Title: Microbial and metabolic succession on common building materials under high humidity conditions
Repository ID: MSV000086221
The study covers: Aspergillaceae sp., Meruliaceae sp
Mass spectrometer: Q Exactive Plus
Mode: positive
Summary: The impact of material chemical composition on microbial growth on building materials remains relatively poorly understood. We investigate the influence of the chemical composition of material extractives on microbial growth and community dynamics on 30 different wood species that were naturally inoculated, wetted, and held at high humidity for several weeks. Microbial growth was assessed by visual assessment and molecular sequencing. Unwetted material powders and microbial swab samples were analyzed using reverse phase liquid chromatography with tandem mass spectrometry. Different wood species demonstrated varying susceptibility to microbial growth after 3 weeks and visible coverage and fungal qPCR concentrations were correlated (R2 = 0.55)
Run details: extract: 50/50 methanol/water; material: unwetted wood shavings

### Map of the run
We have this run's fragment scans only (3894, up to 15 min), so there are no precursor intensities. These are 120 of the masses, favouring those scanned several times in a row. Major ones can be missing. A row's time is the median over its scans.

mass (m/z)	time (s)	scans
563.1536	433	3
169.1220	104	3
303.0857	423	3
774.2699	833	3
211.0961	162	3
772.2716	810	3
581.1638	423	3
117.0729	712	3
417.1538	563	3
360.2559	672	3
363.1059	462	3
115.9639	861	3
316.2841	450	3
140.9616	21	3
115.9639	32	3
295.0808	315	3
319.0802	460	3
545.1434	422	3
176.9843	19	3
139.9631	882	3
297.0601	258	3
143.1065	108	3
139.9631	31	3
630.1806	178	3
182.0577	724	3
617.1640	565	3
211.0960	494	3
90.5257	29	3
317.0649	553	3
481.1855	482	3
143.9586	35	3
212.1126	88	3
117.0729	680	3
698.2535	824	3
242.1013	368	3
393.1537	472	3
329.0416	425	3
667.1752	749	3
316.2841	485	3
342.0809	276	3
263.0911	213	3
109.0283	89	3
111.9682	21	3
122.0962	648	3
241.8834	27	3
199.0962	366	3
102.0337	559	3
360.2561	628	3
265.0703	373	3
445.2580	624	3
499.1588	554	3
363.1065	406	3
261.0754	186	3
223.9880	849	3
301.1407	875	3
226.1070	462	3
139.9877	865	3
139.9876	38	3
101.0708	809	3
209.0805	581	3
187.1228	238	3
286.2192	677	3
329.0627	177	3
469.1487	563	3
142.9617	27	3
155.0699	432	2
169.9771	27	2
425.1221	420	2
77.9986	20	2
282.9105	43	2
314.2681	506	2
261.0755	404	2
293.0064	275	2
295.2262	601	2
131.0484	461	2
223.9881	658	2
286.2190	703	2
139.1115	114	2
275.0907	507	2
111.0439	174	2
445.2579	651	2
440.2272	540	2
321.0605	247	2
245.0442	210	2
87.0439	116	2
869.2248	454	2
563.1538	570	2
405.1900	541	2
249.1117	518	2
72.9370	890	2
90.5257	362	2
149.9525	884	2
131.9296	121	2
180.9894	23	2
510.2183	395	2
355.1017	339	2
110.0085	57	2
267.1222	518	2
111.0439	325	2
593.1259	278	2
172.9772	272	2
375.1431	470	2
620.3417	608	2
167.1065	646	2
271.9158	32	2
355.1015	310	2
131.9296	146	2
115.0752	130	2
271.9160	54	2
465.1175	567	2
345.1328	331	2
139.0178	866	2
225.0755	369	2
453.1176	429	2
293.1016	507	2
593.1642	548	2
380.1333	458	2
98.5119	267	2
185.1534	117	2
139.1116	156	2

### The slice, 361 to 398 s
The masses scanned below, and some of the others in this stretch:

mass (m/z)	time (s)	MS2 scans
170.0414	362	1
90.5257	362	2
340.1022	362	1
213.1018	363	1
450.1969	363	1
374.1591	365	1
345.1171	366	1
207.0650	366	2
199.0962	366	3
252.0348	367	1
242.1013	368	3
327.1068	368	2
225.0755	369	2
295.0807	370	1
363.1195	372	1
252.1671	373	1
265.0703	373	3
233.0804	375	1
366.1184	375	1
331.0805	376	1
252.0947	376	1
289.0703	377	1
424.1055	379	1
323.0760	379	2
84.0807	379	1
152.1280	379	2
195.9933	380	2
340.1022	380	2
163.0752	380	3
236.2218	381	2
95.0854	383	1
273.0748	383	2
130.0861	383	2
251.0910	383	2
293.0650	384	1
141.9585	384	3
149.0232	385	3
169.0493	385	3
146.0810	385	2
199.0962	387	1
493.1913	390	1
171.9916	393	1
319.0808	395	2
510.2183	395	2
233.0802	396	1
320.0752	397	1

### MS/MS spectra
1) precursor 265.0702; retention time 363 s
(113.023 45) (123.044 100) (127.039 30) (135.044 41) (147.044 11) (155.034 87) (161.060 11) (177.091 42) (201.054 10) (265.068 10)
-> Ion formula C13H13O6+; adduct and structure open.
Peak assignments:
- 113.023 C5H5O3+
- 123.044 C7H7O2+
- 127.039 C6H7O3+
- 135.044 C8H7O2+
- 147.044 C9H7O2+
- 155.034 C7H7O4+
- 161.060 C10H9O2+
- 177.091 C11H13O2+ loss of C2O4
- 201.054 C12H9O3+ loss of CH2O2 + H2O
- 265.068 C13H13O6+ precursor

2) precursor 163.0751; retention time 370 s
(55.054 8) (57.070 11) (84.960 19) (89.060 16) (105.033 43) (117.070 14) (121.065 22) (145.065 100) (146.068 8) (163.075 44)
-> Ion formula C10H11O2+; adduct and structure open.
Peak assignments:
- 55.054 C4H7+
- 105.033 C7H5O+ loss of C3H6O
- 117.070 C9H9+ loss of CH2O2
- 121.065 C8H9O+ loss of C2H2O
- 145.065 C10H9O+ loss of H2O
- 163.075 C10H11O2+ precursor

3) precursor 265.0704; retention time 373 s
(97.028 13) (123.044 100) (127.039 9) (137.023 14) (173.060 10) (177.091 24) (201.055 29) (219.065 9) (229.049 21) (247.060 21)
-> Ion formula C13H13O6+; adduct and structure open.
Peak assignments:
- 97.028 C5H5O2+
- 123.044 C7H7O2+
- 127.039 C6H7O3+
- 137.023 C7H5O3+
- 173.060 C11H9O2+ loss of C2H4O4
- 177.091 C11H13O2+ loss of C2O4
- 201.055 C12H9O3+ loss of CH2O2 + H2O
- 219.065 C12H11O4+ loss of CH2O2
- 229.049 C13H9O4+ loss of 2 H2O
- 247.060 C13H11O5+ loss of H2O

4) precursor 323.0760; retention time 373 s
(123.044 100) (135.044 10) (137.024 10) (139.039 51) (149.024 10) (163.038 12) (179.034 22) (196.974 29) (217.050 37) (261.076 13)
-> C15H15O8+; most likely C15H14O8 as [M+H]+. No structure assigned.
Peak assignments:
- 123.044 C7H7O2+
- 135.044 C8H7O2+
- 137.024 C7H5O3+
- 139.039 C7H7O3+
- 149.024 C8H5O3+
- 163.038 C9H7O3+
- 179.034 C9H7O4+
- 217.050 C12H9O4+
- 261.076 C14H13O5+ loss of CH2O3
Structure candidates for C15H14O8 [M+H]+, most likely first:
- O=C1C2C(=CC(O)=CC2O)OC(c2ccc(O)c(O)c2)C1(O)O: 0.07
- Leucodelphinidin, Oc1cc(O)c2c(c1)OC(c1cc(O)c(O)c(O)c1)C(O)C2O: 0.03
- not listed: 0.90

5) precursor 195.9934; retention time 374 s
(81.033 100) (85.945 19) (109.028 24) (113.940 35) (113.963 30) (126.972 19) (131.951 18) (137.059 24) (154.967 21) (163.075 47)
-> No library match. Formula: undetermined.

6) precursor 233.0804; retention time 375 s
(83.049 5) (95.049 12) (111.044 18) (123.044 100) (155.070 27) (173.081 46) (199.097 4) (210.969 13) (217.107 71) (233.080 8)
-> Ion formula C13H13O4+; adduct and structure open. This ion alone may not settle the call.

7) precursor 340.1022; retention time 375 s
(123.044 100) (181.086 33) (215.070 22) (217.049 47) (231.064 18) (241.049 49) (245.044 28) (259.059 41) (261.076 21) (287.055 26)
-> Elutes with scan 4, and the two masses fit one molecule, C15H14O8, as [M+H]+ there and [M+NH4]+ here. That would make the ion C15H18NO8+.
Peak assignments:
- 123.044 C7H7O2+
- 181.086 C10H13O3+
- 215.070 C13H11O3+
- 217.049 C12H9O4+
- 231.064 C13H11O4+
- 241.049 C14H9O4+
- 245.044 C13H9O5+
- 259.059 C14H11O5+
- 261.076 C14H13O5+ loss of CH5NO3
- 287.055 C15H11O6+ loss of 2 H2O + NH3

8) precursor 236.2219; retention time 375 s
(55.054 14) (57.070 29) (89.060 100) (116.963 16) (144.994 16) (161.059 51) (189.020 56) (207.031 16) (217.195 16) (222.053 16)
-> Ion formula probably C12H30NO3+.

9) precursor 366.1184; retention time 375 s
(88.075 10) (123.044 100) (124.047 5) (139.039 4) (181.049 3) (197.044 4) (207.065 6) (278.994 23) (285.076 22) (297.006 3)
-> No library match. Formula candidates: C17H20NO8+, score 0.63; C12H25NNaO8S+, score 0.13. Assuming C17H20NO8+: fragments: 285.076 C16H13O5+, 207.065 C11H11O4+, 123.044 C7H7O2+.

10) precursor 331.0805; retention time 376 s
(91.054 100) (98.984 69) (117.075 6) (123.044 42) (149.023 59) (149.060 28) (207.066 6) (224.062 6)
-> Ion formula C17H15O7+; adduct and structure open. A better scan would help confirm this.
Peak assignments:
- 91.054 C7H7+
- 123.044 C7H7O2+
- 149.023 C8H5O3+
- 149.060 C9H9O2+
- 207.066 C11H11O4+

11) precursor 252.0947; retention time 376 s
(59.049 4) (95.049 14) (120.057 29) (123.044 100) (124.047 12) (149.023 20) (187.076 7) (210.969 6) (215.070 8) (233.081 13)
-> C13H15O5+; most likely C13H14O5 as [M+H]+. No structure assigned. What was isolated is the M+1 isotope of that ion.

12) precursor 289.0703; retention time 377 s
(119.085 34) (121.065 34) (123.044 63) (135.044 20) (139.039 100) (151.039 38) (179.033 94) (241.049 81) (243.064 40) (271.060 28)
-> C15H13O6+; most likely C15H12O6 as [M+H]+. No structure assigned.
Peak assignments:
- 121.065 C8H9O+
- 123.044 C7H7O2+
- 135.044 C8H7O2+
- 139.039 C7H7O3+
- 151.039 C8H7O3+
- 179.033 C9H7O4+
- 241.049 C14H9O4+ loss of CH4O2
- 243.064 C14H11O4+ loss of CH2O2
- 271.060 C15H11O5+ loss of H2O

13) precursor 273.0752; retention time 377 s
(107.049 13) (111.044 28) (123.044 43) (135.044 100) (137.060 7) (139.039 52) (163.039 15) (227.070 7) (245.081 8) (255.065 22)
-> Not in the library, but it fragments like Dihydrodaidzein (O=C1c2ccc(O)cc2OCC1c1ccc(O)cc1) offset by +15.9949 = +O. That gives C15H12O5 ([M+H]+). Suggests an extra oxygen (hydroxylated or oxidized form). The scaffold is a hypothesis.
Peak assignments:
- 107.049 C7H7O+
- 111.044 C6H7O2+
- 123.044 C7H7O2+
- 135.044 C8H7O2+
- 137.060 C8H9O2+
- 139.039 C7H7O3+
- 163.039 C9H7O3+
- 227.070 C14H11O3+ loss of CH2O2
- 245.081 C14H13O4+ loss of CO
- 255.065 C15H11O4+ loss of H2O

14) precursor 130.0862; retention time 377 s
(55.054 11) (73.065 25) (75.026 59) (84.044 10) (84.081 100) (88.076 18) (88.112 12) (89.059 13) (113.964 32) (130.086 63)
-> C6H12NO2+; most likely C6H11NO2 as [M+H]+. No structure assigned.
Peak assignments:
- 55.054 C4H7+ loss of C2H5NO2
- 73.065 C4H9O+ loss of C2H3NO
- 84.044 C4H6NO+ loss of C2H6O
- 84.081 C5H10N+ loss of CH2O2
- 88.076 C4H10NO+ loss of C2H2O
- 89.059 C4H9O2+ loss of C2H3N
- 130.086 C6H12NO2+ precursor

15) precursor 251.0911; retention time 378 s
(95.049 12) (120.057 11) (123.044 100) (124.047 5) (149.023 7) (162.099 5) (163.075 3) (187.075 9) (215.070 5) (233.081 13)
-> C13H15O5+; most likely C13H14O5 as [M+H]+. No structure assigned.
Peak assignments:
- 95.049 C6H7O+
- 120.057 C8H8O+•
- 123.044 C7H7O2+
- 149.023 C8H5O3+
- 187.075 C12H11O2+ loss of CH2O2 + H2O
- 215.070 C13H11O3+ loss of 2 H2O
- 233.081 C13H13O4+ loss of H2O

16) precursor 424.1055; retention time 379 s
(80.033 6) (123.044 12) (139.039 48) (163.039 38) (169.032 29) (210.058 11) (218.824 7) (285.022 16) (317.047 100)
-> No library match. Formula candidates: C19H22NO8S+, score 0.61. Assuming C19H22NO8S+: assigned ions: 317.047 C16H13O5S+, 210.058 C10H12NO2S+, 169.032 C8H9O2S+, 163.039 C9H7O3+, 139.039 C7H7O3+, 123.044 C7H7O2+.

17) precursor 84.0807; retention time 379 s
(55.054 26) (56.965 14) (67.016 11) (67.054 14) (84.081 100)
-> Ion formula C5H10N+; adduct and structure open.
Peak assignments:
- 55.054 C4H7+ loss of CH3N
- 67.054 C5H7+ loss of NH3
- 84.081 C5H10N+ precursor

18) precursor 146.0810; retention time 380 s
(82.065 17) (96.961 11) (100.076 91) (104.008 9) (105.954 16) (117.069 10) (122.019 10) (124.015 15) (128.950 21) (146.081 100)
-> C6H12NO3+; most likely C6H11NO3 as [M+H]+. No structure assigned. Likely class: Carboxylic acids and derivatives.
Peak assignments:
- 82.065 C5H8N+ loss of CH2O2 + H2O
- 100.076 C5H10NO+ loss of CH2O2
- 146.081 C6H12NO3+ precursor

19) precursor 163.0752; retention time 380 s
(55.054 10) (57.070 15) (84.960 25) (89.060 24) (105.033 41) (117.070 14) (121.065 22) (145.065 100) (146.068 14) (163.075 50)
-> Ion formula C10H11O2+; adduct and structure open.
Peak assignments:
- 55.054 C4H7+
- 105.033 C7H5O+ loss of C3H6O
- 117.070 C9H9+ loss of CH2O2
- 121.065 C8H9O+ loss of C2H2O
- 145.065 C10H9O+ loss of H2O
- 163.075 C10H11O2+ precursor

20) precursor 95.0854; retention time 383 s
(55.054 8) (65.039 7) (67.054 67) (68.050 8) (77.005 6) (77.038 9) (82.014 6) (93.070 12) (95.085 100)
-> Ion formula C7H11+; adduct and structure open. Possibly formed in the source.
Peak assignments:
- 55.054 C4H7+ loss of C3H4
- 65.039 C5H5+ loss of C2H6
- 67.054 C5H7+ loss of C2H4
- 95.085 C7H11+ precursor

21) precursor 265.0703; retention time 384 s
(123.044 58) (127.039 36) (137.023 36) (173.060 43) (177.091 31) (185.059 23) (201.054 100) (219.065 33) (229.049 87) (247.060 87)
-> Ion formula C13H13O6+; adduct and structure open.
Peak assignments:
- 123.044 C7H7O2+
- 127.039 C6H7O3+
- 137.023 C7H5O3+
- 173.060 C11H9O2+ loss of C2H4O4
- 177.091 C11H13O2+ loss of C2O4
- 185.059 C12H9O2+ loss of CH4O4
- 201.054 C12H9O3+ loss of CH2O2 + H2O
- 219.065 C12H11O4+ loss of CH2O2
- 229.049 C13H9O4+ loss of 2 H2O
- 247.060 C13H11O5+ loss of H2O

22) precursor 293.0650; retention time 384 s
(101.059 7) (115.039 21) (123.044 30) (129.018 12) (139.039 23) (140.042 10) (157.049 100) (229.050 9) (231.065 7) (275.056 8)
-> Ion formula probably C14H13O7+.
Peak assignments:
- 115.039 C5H7O3+
- 123.044 C7H7O2+
- 129.018 C5H5O4+
- 139.039 C7H7O3+
- 157.049 C7H9O4+
- 229.050 C13H9O4+ loss of CH2O2 + H2O
- 231.065 C13H11O4+ loss of CH2O3
- 275.056 C14H11O6+ loss of H2O

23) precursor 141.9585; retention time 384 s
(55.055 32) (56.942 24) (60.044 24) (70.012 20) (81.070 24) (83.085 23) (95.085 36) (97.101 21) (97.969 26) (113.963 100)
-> Probably not a sample metabolite as such: iron adduct ion, FeC3H4NO2+.

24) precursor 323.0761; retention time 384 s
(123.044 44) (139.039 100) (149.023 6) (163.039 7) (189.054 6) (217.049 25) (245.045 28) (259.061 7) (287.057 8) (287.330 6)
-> C15H15O8+; most likely C15H14O8 as [M+H]+. No structure assigned.
Peak assignments:
- 123.044 C7H7O2+
- 139.039 C7H7O3+
- 149.023 C8H5O3+
- 163.039 C9H7O3+
- 189.054 C11H9O3+
- 217.049 C12H9O4+
- 245.045 C13H9O5+ loss of C2H6O3
- 259.061 C14H11O5+ loss of CH2O2 + H2O
Structure candidates for C15H14O8 [M+H]+, most likely first:
- O=C(O)CC1OC(=O)C=C1C1Oc2cc(O)cc(O)c2CC1O: 0.05
- O=C1C=C(C2Oc3cc(O)cc(O)c3CC2O)CC(C(=O)O)O1: 0.04
- 2-(3,4-dihydroxyphenyl)-4H-chromene-2,3,3,5,7-pentol, Oc1cc(O)c2c(c1)OC(O)(c1ccc(O)c(O)c1)C(O)(O)C2: 0.03
- not listed: 0.88

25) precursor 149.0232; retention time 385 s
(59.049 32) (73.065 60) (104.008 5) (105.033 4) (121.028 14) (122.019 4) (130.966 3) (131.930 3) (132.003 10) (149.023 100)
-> Ion formula probably C8H5O3+. Possibly formed in the source.

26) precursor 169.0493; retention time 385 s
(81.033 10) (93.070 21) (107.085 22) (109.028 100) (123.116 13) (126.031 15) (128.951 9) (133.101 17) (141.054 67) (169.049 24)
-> C8H9O4+; most likely C8H8O4 as [M+H]+. No structure assigned.
Peak assignments:
- 81.033 C5H5O+ loss of C3H4O3
- 109.028 C6H5O2+ loss of C2H4O2
- 126.031 C6H6O3+•
- 141.054 C7H9O3+ loss of CO
- 169.049 C8H9O4+ precursor
Structure candidates for C8H8O4 [M+H]+, most likely first:
- 2,6-Dimethoxyquinone, COC1=CC(=O)C=C(OC)C1=O: 0.16
- 2,5-Dimethoxy-1,4-benzoquinone, COC1=CC(=O)C(OC)=CC1=O: 0.10
- 4,5-dimethoxycyclohexa-3,5-diene-1,2-dione, COC1=CC(=O)C(=O)C=C1OC: 0.04
- 3,5-dimethoxycyclohexa-3,5-diene-1,2-dione, COC1=CC(=O)C(=O)C(OC)=C1: 0.04
- not listed: 0.66

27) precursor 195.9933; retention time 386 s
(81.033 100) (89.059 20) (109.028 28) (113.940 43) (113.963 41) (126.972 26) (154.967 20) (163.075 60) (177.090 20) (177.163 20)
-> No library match. Formula: undetermined.

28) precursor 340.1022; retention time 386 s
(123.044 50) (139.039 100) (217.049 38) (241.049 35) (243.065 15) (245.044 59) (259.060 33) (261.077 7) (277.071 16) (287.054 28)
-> This mass peaks at the same time as that of scan 4, and the two masses fit one molecule, C15H14O8, as [M+H]+ there and [M+NH4]+ here. The ion is then C15H18NO8+.
Peak assignments:
- 123.044 C7H7O2+
- 139.039 C7H7O3+
- 217.049 C12H9O4+
- 241.049 C14H9O4+
- 243.065 C14H11O4+
- 245.044 C13H9O5+
- 259.060 C14H11O5+
- 277.071 C14H13O6+ loss of CH5NO2
- 287.054 C15H11O6+ loss of 2 H2O + NH3
Structure candidates for C15H14O8 [M+NH4]+, most likely first:
- O=C(O)CC1OC(=O)C=C1C1Oc2cc(O)cc(O)c2CC1O: 0.29
- O=C(O)CC12OC(=O)CC1OC1Cc3c(O)cc(O)cc3OC12: 0.05
- O=C1C=C(C2Oc3cc(O)cc(O)c3CC2O)CC(C(=O)O)O1: 0.04
- not listed: 0.62

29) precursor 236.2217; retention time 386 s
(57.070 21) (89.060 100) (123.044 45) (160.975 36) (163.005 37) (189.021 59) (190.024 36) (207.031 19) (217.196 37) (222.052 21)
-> Ion formula probably C12H30NO3+. Much of the strong signal is not assigned to this ion.

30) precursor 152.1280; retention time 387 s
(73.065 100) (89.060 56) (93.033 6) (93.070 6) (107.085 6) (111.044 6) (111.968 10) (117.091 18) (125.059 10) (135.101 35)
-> [M+NH4]+ of C6H14O3; best candidate, uncertain: 2-(2-Ethoxyethoxy)ethanol, CCOCCOCCO. Likely class: Organooxygen compounds.
Peak assignments:
- 73.065 C4H9O+
- 89.060 C4H9O2+
- 117.091 C6H13O2+ loss of H2O + NH3
- 135.101 C6H15O3+ loss of NH3
Structure candidates for C6H14O3 [M+NH4]+, most likely first:
- 2-(2-Ethoxyethoxy)ethanol, CCOCCOCCO: 0.54
- not listed: 0.46

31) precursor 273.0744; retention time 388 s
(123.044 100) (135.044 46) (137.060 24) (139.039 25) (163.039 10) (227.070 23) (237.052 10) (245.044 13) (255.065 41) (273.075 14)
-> C15H13O5+; most likely C15H12O5 as [M+H]+. No structure assigned.
Peak assignments:
- 123.044 C7H7O2+
- 135.044 C8H7O2+
- 137.060 C8H9O2+
- 139.039 C7H7O3+
- 163.039 C9H7O3+
- 227.070 C14H11O3+ loss of CH2O2
- 245.044 C13H9O5+ loss of C2H4
- 255.065 C15H11O4+ loss of H2O
- 273.075 C15H13O5+ precursor

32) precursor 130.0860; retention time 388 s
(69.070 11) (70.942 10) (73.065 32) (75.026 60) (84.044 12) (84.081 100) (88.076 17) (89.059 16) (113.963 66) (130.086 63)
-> C6H12NO2+; most likely C6H11NO2 as [M+H]+. No structure assigned.
Peak assignments:
- 69.070 C5H9+ loss of CH3NO2
- 73.065 C4H9O+ loss of C2H3NO
- 84.044 C4H6NO+ loss of C2H6O
- 84.081 C5H10N+ loss of CH2O2
- 88.076 C4H10NO+ loss of C2H2O
- 89.059 C4H9O2+ loss of C2H3N
- 130.086 C6H12NO2+ precursor
Structure candidates for C6H11NO2 [M+H]+, most likely first:
- Pipecolic acid, O=C(O)C1CCCCN1: 0.11
- cycloleucine, NC1(C(=O)O)CCCC1: 0.04
- not listed: 0.85

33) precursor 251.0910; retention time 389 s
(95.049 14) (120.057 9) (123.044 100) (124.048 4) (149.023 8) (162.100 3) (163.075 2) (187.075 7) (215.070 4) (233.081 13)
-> C13H15O5+; most likely C13H14O5 as [M+H]+. No structure assigned.
Peak assignments:
- 95.049 C6H7O+
- 123.044 C7H7O2+
- 149.023 C8H5O3+
- 187.075 C12H11O2+ loss of CH2O2 + H2O
- 215.070 C13H11O3+ loss of 2 H2O
- 233.081 C13H13O4+ loss of H2O

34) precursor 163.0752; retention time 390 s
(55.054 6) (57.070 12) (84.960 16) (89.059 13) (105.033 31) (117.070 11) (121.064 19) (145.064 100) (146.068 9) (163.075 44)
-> Ion formula C10H11O2+; adduct and structure open.
Peak assignments:
- 55.054 C4H7+
- 105.033 C7H5O+ loss of C3H6O
- 117.070 C9H9+ loss of CH2O2
- 121.064 C8H9O+ loss of C2H2O
- 145.064 C10H9O+ loss of H2O
- 163.075 C10H11O2+ precursor

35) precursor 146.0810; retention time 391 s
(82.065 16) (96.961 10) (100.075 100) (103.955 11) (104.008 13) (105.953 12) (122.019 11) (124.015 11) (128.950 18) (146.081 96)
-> C6H12NO3+; most likely C6H11NO3 as [M+H]+. No structure assigned. Likely class: Carboxylic acids and derivatives.
Peak assignments:
- 82.065 C5H8N+ loss of CH2O2 + H2O
- 100.075 C5H10NO+ loss of CH2O2
- 146.081 C6H12NO3+ precursor

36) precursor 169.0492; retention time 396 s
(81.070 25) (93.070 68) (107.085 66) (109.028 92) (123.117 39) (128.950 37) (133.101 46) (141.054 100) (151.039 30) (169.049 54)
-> C8H9O4+; most likely C8H8O4 as [M+H]+. No structure assigned.
Peak assignments:
- 81.070 C6H9+ loss of C2O4
- 109.028 C6H5O2+ loss of C2H4O2
- 141.054 C7H9O3+ loss of CO
- 151.039 C8H7O3+ loss of H2O
- 169.049 C8H9O4+ precursor
Structure candidates for C8H8O4 [M+H]+, most likely first:
- 2,6-Dimethoxyquinone, COC1=CC(=O)C=C(OC)C1=O: 0.16
- 2,5-Dimethoxy-1,4-benzoquinone, COC1=CC(=O)C(OC)=CC1=O: 0.10
- 4,5-dimethoxycyclohexa-3,5-diene-1,2-dione, COC1=CC(=O)C(=O)C=C1OC: 0.04
- 3,5-dimethoxycyclohexa-3,5-diene-1,2-dione, COC1=CC(=O)C(=O)C(OC)=C1: 0.04
- not listed: 0.66

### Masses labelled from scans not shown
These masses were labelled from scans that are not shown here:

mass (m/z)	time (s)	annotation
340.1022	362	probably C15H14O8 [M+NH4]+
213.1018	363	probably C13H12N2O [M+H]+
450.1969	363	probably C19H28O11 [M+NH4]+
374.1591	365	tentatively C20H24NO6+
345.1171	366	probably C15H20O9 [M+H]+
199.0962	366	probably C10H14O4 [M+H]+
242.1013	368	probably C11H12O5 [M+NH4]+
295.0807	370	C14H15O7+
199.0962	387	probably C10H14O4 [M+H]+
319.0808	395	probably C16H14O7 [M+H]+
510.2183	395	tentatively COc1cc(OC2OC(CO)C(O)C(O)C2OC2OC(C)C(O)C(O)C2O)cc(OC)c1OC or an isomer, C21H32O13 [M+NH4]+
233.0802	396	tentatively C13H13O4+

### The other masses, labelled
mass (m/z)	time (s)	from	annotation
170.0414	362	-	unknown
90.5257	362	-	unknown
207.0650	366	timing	probably [M+H-H2O]+ of the molecule that gives 242.1013 (C11H12O5)
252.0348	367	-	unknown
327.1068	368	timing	probably [M+H-H2O]+ of the molecule that gives 345.1171 (C15H20O9)
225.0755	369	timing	probably [M+H]+ of the molecule that gives 242.1013 (C11H12O5)
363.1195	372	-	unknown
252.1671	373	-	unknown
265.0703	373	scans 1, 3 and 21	C13H13O6+
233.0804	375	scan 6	probably C13H13O4+
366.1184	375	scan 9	unknown
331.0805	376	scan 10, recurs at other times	probably C17H15O7+ (perhaps background, or a peak's tail)
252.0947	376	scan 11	perhaps an isotope peak of C13H15O5+
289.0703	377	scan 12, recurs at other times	probably C15H12O6 [M+H]+ (perhaps background, or a peak's tail)
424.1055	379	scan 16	unknown
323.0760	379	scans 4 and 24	probably C15H14O8 [M+H]+
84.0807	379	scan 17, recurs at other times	C5H10N+ (perhaps background, or a peak's tail)
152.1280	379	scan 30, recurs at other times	tentatively 2-(2-Ethoxyethoxy)ethanol, C6H14O3 [M+NH4]+, usually a lab contaminant (perhaps background, or a peak's tail)
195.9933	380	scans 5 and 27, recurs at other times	unknown (perhaps background, or a peak's tail)
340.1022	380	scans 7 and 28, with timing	probably [M+NH4]+ of the molecule that gives 323.0760 (C15H14O8)
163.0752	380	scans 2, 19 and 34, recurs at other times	C10H11O2+ (perhaps background, or a peak's tail)
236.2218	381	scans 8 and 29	tentatively C12H30NO3+
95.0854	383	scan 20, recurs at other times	C7H11+ (perhaps background, or a peak's tail)
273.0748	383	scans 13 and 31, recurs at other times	probably C15H12O5 [M+H]+ (perhaps background, or a peak's tail)
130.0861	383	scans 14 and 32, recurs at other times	probably C6H11NO2 [M+H]+ (perhaps background, or a peak's tail)
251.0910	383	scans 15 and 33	probably C13H14O5 [M+H]+
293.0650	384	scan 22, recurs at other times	tentatively C14H13O7+ (perhaps background, or a peak's tail)
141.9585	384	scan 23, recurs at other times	probably an iron adduct ion (perhaps background, or a peak's tail)
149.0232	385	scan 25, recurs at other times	tentatively C8H5O3+ (perhaps background, or a peak's tail)
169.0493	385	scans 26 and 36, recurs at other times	probably C8H8O4 [M+H]+ (perhaps background, or a peak's tail)
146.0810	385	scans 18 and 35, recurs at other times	probably C6H11NO3 [M+H]+ (perhaps background, or a peak's tail)
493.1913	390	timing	probably [M+H]+ of the molecule that gives 510.2183 (C21H32O13)
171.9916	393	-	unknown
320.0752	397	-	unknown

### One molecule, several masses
- At 366 s, 2 masses probably come from one molecule, C15H20O9: 345.1171 [M+H]+ and 327.1068 [M+H-H2O]+.
- At 368 s, 3 masses probably come from one molecule, C11H12O5: 242.1013 [M+NH4]+, 225.0755 [M+H]+ and 207.0650 [M+H-H2O]+.
- At 379 s, 2 masses probably come from one molecule, C15H14O8: 323.0760 [M+H]+ and 340.1022 [M+NH4]+.
- At 395 s, 2 masses probably come from one molecule, tentatively COc1cc(OC2OC(CO)C(O)C(O)C2OC2OC(C)C(O)C(O)C2O)cc(OC)c1OC or an isomer (C21H32O13): 510.2183 [M+NH4]+ and 493.1913 [M+H]+.